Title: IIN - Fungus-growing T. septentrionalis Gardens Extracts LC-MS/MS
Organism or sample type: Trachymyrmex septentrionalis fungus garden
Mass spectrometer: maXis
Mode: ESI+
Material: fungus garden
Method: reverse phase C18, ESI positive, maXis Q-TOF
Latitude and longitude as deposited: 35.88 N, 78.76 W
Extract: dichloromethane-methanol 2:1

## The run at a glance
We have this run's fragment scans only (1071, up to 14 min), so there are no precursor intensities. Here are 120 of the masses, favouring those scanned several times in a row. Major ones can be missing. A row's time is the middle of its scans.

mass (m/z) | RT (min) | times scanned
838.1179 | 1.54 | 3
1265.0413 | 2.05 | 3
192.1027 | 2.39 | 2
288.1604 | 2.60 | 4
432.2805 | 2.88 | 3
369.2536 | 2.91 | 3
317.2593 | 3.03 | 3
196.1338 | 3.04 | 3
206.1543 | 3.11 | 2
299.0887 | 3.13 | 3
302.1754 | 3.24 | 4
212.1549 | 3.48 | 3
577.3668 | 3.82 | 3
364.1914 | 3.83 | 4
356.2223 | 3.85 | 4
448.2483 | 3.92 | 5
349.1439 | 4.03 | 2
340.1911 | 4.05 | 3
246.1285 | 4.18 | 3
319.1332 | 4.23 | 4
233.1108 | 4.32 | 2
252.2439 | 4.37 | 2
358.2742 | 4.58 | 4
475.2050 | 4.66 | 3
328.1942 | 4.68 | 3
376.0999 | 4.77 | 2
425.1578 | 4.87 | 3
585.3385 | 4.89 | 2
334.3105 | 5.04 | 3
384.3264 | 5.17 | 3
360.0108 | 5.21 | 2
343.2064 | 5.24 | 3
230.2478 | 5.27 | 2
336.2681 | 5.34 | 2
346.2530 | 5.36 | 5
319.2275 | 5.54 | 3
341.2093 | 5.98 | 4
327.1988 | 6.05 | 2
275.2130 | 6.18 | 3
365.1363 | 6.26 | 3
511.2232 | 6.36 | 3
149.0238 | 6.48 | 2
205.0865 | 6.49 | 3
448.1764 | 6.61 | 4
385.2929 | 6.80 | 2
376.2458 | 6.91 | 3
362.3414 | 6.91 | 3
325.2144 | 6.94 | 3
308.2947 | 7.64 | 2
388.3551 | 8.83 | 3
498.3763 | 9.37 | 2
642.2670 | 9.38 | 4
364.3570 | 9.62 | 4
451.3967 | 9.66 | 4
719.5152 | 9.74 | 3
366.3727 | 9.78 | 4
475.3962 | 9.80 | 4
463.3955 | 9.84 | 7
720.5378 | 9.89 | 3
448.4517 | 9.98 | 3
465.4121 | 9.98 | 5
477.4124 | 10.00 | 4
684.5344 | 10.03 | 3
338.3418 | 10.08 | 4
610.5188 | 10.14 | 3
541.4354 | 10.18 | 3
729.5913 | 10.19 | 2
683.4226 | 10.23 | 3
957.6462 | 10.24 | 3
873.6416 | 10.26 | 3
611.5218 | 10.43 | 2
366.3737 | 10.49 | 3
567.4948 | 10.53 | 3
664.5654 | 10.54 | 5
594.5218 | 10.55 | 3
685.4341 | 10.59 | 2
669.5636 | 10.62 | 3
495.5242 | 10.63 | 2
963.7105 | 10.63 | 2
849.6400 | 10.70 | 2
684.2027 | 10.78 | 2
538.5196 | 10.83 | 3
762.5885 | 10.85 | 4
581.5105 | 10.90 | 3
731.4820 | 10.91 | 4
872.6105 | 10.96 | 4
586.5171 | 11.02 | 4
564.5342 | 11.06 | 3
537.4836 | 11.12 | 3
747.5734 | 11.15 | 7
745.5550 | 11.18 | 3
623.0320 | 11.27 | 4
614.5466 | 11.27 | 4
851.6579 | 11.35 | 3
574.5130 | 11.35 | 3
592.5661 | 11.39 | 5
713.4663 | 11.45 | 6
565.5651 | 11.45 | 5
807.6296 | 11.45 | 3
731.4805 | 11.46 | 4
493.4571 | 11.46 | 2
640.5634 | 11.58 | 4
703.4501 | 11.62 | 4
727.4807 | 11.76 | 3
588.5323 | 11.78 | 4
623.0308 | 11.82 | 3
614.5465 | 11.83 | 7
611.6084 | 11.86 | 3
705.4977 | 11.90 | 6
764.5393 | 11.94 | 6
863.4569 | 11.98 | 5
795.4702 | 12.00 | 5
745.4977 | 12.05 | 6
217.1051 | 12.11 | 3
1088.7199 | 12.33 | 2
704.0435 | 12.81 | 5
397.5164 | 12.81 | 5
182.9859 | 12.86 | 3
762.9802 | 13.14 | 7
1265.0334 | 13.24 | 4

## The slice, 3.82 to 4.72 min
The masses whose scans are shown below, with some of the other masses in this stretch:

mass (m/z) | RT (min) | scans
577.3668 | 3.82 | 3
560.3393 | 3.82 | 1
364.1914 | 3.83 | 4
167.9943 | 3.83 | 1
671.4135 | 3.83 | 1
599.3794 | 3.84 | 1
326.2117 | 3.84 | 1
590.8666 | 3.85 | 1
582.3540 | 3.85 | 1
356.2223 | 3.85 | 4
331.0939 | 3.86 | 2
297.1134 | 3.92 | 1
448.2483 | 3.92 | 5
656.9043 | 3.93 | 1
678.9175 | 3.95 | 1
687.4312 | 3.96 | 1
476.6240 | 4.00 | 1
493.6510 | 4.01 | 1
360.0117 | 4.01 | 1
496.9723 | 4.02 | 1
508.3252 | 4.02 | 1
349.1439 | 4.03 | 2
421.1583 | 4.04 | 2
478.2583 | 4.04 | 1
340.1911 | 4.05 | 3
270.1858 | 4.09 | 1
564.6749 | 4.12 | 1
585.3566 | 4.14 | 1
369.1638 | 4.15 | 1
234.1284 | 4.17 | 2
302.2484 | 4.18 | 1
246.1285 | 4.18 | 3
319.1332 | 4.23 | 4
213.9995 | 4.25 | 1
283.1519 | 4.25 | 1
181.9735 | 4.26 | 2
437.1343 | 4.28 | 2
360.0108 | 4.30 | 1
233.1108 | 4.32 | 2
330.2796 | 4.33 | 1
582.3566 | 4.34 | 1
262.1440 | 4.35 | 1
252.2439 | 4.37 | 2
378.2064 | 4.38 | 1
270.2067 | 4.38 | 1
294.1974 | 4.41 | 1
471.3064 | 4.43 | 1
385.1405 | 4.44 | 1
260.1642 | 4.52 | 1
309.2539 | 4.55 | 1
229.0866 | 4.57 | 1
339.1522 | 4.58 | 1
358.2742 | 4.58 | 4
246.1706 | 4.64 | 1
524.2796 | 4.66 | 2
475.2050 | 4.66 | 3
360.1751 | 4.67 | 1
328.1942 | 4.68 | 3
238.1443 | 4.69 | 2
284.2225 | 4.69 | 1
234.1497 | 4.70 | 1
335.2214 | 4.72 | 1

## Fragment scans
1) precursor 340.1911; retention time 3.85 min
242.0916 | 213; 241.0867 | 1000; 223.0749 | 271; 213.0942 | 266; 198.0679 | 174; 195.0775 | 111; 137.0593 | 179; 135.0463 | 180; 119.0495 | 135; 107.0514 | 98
Best ion formula, uncertain: C21H26NO3+.
Peak assignments:
- 119.0495 C8H7O+
- 137.0593 C8H9O2+
- 223.0749 C15H11O2+
- 241.0867 C15H13O3+ loss of C6H13N

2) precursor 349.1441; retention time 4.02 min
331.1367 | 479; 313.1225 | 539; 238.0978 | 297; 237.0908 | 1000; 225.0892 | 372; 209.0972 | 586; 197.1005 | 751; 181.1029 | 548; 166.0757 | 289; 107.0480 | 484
Best ion formula, uncertain: C22H21O4+.
Peak assignments:
- 107.0480 C7H7O+
- 209.0972 C15H13O+
- 225.0892 C15H13O2+
- 237.0908 C16H13O2+
- 313.1225 C22H17O2+ loss of 2 H2O

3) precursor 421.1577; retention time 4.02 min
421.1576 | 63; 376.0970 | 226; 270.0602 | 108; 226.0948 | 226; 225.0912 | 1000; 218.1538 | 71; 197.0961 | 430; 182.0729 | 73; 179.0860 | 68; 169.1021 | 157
Small ions: 169.1021 C13H13+.

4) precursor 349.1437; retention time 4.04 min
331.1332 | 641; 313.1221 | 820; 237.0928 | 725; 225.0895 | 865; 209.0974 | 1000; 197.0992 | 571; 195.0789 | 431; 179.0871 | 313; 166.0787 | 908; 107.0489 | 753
Likely formula C22H20O4 ([M+H]+, ion C22H21O4+).
Peak assignments:
- 107.0489 C7H7O+
- 195.0789 C14H11O+
- 209.0974 C15H13O+
- 225.0895 C15H13O2+
- 237.0928 C16H13O2+
- 313.1221 C22H17O2+ loss of 2 H2O
- 331.1332 C22H19O3+ loss of H2O

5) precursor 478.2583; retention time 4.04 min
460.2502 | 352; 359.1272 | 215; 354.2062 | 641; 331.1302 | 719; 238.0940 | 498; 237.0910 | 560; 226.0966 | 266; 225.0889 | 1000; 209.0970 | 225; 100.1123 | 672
Mass differences fit H2O to 460.2502. Small ions: 100.1123 C6H14N+.

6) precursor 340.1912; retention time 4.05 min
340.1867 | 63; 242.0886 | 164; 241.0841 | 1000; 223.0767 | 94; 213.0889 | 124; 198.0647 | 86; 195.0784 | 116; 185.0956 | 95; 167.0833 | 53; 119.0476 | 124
Best ion formula, uncertain: C21H26NO3+. A better scan would help confirm this.
Peak assignments:
- 185.0956 C13H13O+
- 223.0767 C15H11O2+
- 241.0841 C15H13O3+ loss of C6H13N
- 340.1867 C21H26NO3+ precursor

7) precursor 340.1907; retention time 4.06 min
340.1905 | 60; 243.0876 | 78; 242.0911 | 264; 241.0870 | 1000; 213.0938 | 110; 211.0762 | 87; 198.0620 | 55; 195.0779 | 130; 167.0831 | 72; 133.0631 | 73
Best ion formula, uncertain: C21H26NO3+.
Peak assignments:
- 211.0762 C14H11O2+
- 241.0870 C15H13O3+ loss of C6H13N
- 340.1905 C21H26NO3+ precursor

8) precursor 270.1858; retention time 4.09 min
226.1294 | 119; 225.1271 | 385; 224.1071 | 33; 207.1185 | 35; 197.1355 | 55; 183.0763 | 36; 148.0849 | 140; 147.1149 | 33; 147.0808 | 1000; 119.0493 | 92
The ion is C18H24NO+.
Peak assignments:
- 119.0493 C8H7O+
- 147.0808 C10H11O+
- 225.1271 C16H17O+ loss of C2H7N

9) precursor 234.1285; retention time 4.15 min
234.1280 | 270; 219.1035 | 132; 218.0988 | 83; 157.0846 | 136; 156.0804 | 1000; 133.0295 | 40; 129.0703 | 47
Tentative formulas, best first: C17H16N+, score 0.90. The first would be C17H15N as [M+H]+. Under C17H16N+: assigned ions: 156.0804 C11H10N+, 129.0703 C10H9+. Mass differences fit C6H6 to 156.0804.

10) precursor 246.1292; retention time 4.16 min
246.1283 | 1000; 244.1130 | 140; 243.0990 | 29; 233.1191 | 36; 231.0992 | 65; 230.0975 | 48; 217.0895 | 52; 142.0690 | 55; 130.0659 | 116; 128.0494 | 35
Small ions: 128.0494 C9H6N+.

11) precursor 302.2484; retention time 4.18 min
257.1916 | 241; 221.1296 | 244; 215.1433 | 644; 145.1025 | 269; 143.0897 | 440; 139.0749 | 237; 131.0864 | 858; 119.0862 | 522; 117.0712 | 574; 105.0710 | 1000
Best ion formula, uncertain: C20H32NO+. Much of the strong signal is not assigned to this ion.

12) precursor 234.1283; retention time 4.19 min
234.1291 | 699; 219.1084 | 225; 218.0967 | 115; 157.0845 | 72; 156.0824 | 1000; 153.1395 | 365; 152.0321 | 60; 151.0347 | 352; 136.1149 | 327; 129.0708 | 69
Mass differences fit C6H6 to 156.0824. Small ions: 153.1395 C9H17N2+, 129.0708 C10H9+.

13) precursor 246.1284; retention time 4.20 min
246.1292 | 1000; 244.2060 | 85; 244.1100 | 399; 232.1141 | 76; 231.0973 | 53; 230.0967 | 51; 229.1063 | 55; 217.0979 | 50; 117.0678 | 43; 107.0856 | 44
Tentative formulas, best first: C18H16N+, score 0.38. Small ions: 107.0856 C8H11+.

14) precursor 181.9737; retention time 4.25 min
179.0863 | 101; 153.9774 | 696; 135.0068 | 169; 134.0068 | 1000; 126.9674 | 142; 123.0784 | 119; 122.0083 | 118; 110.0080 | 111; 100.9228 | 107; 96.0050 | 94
Best ion formula, uncertain: C7H4NOS2+. Possibly formed in the source.
Peak assignments:
- 126.9674 C5H3S2+ loss of C2HNO
- 134.0068 C7H4NS+ loss of OS
- 153.9774 C6H4NS2+ loss of CO

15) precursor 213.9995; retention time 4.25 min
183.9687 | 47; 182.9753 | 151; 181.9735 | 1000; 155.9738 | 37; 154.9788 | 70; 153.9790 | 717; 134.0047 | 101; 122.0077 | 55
Reads as inorganic or metal-containing ion.

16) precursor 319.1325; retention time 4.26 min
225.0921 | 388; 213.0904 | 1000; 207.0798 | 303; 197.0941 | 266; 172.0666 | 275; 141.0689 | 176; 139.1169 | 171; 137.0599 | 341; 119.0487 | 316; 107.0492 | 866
Best ion formula, uncertain: C21H19O3+.
Peak assignments:
- 107.0492 C7H7O+
- 119.0487 C8H7O+
- 137.0599 C8H9O2+
- 141.0689 C11H9+
- 207.0798 C15H11O+
- 213.0904 C14H13O2+
- 225.0921 C15H13O2+ loss of C6H6O

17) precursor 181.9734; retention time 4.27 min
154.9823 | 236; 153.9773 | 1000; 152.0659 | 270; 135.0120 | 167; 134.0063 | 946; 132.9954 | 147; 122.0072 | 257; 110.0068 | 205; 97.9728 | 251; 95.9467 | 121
Best ion formula, uncertain: C7H4NOS2+. Possibly formed in the source.
Peak assignments:
- 110.0068 C5H4NS+ loss of C2OS
- 122.0072 C6H4NS+ loss of COS
- 134.0063 C7H4NS+ loss of OS
- 153.9773 C6H4NS2+ loss of CO

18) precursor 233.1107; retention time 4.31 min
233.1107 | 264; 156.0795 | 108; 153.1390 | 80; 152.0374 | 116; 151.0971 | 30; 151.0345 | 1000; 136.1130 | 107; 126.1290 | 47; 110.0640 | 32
The ion is C13H17N2S+. A better scan would help confirm this. Much of the strong signal is not assigned to this ion.

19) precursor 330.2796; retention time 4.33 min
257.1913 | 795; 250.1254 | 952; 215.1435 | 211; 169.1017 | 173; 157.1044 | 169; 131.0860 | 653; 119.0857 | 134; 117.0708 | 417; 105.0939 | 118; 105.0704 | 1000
Best ion formula, uncertain: C22H36NO+.
Peak assignments:
- 105.0704 C8H9+
- 117.0708 C9H9+
- 119.0857 C9H11+
- 131.0860 C10H11+
- 169.1017 C13H13+
- 215.1435 C15H19O+
- 257.1913 C18H25O+ loss of C4H11N

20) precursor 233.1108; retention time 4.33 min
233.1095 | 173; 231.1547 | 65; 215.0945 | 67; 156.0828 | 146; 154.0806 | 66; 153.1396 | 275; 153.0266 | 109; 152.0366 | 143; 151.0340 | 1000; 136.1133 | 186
The ion is C13H17N2S+. A better scan would help confirm this. Much of the strong signal is not assigned to this ion.

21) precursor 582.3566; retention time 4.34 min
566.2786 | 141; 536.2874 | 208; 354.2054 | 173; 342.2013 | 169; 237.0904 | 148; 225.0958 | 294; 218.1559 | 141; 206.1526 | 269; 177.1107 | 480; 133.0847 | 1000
Unknown.

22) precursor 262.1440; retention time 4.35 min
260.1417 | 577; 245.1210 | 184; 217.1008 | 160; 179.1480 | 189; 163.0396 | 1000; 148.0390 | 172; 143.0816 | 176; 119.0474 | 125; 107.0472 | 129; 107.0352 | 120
Likely formula C15H19NO3 ([M+H]+, ion C15H20NO3+).

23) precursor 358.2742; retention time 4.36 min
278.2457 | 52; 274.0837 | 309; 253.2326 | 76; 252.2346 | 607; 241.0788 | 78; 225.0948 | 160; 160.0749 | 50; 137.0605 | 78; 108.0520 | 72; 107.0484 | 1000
Best ion formula, uncertain: C23H36NO2+.

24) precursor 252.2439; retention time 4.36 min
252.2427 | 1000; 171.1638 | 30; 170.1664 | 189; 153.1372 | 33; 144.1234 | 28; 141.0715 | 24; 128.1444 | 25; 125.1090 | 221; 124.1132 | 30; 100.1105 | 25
Small ions: 128.1444 C8H18N+, 124.1132 C8H14N+.

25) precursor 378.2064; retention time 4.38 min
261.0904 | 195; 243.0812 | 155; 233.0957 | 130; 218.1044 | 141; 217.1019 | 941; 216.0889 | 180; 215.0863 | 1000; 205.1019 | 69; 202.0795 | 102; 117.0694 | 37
Best ion formula, uncertain: C24H28NO3+.
Peak assignments:
- 205.1019 C16H13+
- 215.0863 C17H11+
- 217.1019 C17H13+
- 233.0957 C17H13O+
- 261.0904 C18H13O2+

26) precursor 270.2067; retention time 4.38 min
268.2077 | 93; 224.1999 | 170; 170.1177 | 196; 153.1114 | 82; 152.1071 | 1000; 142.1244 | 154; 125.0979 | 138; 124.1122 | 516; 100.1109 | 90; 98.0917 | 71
Likely formula C15H27NO3 ([M+H]+, ion C15H28NO3+).
Peak assignments:
- 100.1109 C6H14N+
- 124.1122 C8H14N+
- 152.1071 C9H14NO+
- 170.1177 C9H16NO2+
- 224.1999 C14H26NO+ loss of CH2O2

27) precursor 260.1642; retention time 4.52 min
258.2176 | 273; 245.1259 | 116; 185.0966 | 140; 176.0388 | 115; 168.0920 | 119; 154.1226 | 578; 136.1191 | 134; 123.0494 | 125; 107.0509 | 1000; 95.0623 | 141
Likely formula C16H21NO2 ([M+H]+, ion C16H22NO2+). Much of the strong signal is not assigned to this ion.

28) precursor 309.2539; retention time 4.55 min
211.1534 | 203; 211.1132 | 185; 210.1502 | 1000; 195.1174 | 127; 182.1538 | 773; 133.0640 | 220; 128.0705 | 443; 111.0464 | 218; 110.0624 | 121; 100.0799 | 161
Likely formula C18H32N2O2 ([M+H]+, ion C18H33N2O2+).
Peak assignments:
- 128.0705 C6H10NO2+
- 133.0640 C9H9O+
- 182.1538 C11H20NO+
- 210.1502 C12H20NO2+ loss of C6H13N
Possible structures for C18H32N2O2 [M+H]+ (probability):
- CC=CC(=O)N(CCCC)C(CC)C(=O)NC1CCCCC1: 0.13
- not listed: 0.87

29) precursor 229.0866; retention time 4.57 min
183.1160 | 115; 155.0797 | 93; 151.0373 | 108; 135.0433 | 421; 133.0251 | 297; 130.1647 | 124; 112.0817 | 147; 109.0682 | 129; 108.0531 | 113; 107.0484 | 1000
Best ion formula, uncertain: C14H13O3+.
Peak assignments:
- 107.0484 C7H7O+
- 135.0433 C8H7O2+ loss of C6H6O

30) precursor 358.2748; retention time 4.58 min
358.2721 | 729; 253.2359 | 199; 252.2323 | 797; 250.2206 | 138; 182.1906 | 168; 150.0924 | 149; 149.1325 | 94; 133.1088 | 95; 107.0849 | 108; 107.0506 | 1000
Best ion formula, uncertain: C23H36NO2+.

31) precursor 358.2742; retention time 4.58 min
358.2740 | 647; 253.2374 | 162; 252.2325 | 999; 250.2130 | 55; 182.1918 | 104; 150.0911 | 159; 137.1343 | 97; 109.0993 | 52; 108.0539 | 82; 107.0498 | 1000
Best ion formula, uncertain: C23H36NO2+.
Peak assignments:
- 107.0498 C7H7O+
- 150.0911 C9H12NO+
- 252.2325 C16H30NO+
- 358.2740 C23H36NO2+ precursor
Possible structures for C23H35NO2 [M+H]+ (probability):
- CC(C)CN1Cc2ccccc2OCC=CCCCCCCCCC1=O: 0.13
- not listed: 0.87

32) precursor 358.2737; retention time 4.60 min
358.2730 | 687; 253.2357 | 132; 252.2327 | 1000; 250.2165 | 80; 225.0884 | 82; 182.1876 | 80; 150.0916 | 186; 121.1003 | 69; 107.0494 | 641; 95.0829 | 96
Best ion formula, uncertain: C23H36NO2+.
Peak assignments:
- 107.0494 C7H7O+
- 121.1003 C9H13+
- 150.0916 C9H12NO+
- 250.2165 C16H28NO+
- 252.2327 C16H30NO+
- 358.2730 C23H36NO2+ precursor

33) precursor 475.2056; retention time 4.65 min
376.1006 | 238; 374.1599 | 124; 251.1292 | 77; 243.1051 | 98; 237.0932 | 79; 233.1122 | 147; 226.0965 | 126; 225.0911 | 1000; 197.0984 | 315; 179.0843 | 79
Not annotated.

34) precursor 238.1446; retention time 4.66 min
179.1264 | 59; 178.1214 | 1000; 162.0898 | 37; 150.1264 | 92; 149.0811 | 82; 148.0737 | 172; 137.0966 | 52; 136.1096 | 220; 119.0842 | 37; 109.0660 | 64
Likely formula C13H19NO3 ([M+H]+, ion C13H20NO3+). A better scan would help confirm this.
Peak assignments:
- 109.0660 C7H9O+
- 137.0966 C9H13O+
- 150.1264 C10H16N+ loss of C3H4O3
- 178.1214 C11H16NO+ loss of C2H4O2

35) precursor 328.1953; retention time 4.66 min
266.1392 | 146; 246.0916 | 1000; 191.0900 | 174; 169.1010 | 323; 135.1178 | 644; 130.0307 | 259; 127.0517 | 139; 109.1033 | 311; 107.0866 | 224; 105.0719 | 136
Small ions: 135.1178 C10H15+, 107.0866 C8H11+.

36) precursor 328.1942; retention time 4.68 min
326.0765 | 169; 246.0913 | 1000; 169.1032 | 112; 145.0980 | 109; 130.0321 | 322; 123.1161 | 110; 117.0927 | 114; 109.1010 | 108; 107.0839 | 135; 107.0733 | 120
Small ions: 109.1010 C8H13+.

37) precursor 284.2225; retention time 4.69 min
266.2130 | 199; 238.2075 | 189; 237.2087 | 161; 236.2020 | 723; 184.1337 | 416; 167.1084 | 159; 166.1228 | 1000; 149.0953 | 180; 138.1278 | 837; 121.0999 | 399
Likely formula C16H29NO3 ([M+H]+, ion C16H30NO3+).
Peak assignments:
- 121.0999 C9H13+
- 138.1278 C9H16N+
- 149.0953 C10H13O+
- 166.1228 C10H16NO+
- 184.1337 C10H18NO2+
- 236.2020 C15H26NO+ loss of CH4O2
- 266.2130 C16H28NO2+ loss of H2O
Possible structures for C16H29NO3 [M+H]+ (probability):
- O=C(O)CCCCCCCCC(=O)NC1CCCCC1 (in silico): 0.18
- not listed: 0.82

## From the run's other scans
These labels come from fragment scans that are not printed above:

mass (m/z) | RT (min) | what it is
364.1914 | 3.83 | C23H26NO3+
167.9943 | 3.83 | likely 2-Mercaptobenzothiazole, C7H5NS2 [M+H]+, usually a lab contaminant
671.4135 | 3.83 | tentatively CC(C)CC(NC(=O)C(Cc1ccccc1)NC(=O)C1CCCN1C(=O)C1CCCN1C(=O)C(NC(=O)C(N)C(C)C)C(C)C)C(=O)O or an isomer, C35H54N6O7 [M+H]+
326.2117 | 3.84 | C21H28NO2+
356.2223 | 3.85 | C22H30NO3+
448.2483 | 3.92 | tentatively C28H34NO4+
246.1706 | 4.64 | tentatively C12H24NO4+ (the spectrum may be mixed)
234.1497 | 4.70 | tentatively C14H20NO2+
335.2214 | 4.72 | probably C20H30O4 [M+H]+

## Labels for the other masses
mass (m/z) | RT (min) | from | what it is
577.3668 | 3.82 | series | likely an ethoxylated polymer, in a series 44.026 Da apart in neutral mass
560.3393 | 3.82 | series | likely an ethoxylated polymer, in a series 44.026 Da apart in neutral mass
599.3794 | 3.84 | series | likely an ethoxylated polymer, in a series 44.026 Da apart in neutral mass
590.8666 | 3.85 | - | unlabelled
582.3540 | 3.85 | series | likely an ethoxylated polymer, in a series 44.026 Da apart in neutral mass
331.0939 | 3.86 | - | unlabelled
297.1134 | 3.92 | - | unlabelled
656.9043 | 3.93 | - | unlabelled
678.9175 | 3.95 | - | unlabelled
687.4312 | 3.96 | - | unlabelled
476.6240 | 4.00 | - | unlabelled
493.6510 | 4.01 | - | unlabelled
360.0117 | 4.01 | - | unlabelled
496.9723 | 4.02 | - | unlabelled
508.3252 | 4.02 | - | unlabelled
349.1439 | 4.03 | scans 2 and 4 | probably C22H20O4 [M+H]+
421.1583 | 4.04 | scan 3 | unlabelled
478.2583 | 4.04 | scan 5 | unlabelled
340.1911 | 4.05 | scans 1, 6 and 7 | tentatively C21H26NO3+
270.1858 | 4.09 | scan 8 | C18H24NO+
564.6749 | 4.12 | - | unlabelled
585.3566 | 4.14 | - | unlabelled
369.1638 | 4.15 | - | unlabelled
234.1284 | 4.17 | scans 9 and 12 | unlabelled
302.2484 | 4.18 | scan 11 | tentatively C20H32NO+ (the spectrum may be mixed)
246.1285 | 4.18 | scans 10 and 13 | unlabelled
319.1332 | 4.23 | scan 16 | tentatively C21H19O3+
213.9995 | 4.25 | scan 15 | probably an inorganic or metal-containing ion
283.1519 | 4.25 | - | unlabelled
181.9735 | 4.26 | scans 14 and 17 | tentatively C7H4NOS2+
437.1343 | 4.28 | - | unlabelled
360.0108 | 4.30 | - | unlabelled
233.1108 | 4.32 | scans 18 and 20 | probably C13H17N2S+ (the spectrum may be mixed)
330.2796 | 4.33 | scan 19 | tentatively C22H36NO+
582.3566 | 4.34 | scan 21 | unlabelled
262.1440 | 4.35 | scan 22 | probably C15H19NO3 [M+H]+
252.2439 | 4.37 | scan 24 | unlabelled
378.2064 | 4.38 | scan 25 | tentatively C24H28NO3+
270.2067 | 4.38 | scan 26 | probably C15H27NO3 [M+H]+
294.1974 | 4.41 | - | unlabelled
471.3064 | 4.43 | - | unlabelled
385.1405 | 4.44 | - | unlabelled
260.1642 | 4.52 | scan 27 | probably C16H21NO2 [M+H]+ (the spectrum may be mixed)
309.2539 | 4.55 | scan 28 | probably C18H32N2O2 [M+H]+
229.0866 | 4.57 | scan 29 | tentatively C14H13O3+
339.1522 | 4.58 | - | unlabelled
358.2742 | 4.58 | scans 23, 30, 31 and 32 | tentatively C23H36NO2+
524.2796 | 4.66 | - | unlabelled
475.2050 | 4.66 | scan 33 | unlabelled
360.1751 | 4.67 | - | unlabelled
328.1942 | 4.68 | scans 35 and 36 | unlabelled
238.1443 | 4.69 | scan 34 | probably C13H19NO3 [M+H]+
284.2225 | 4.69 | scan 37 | probably C16H29NO3 [M+H]+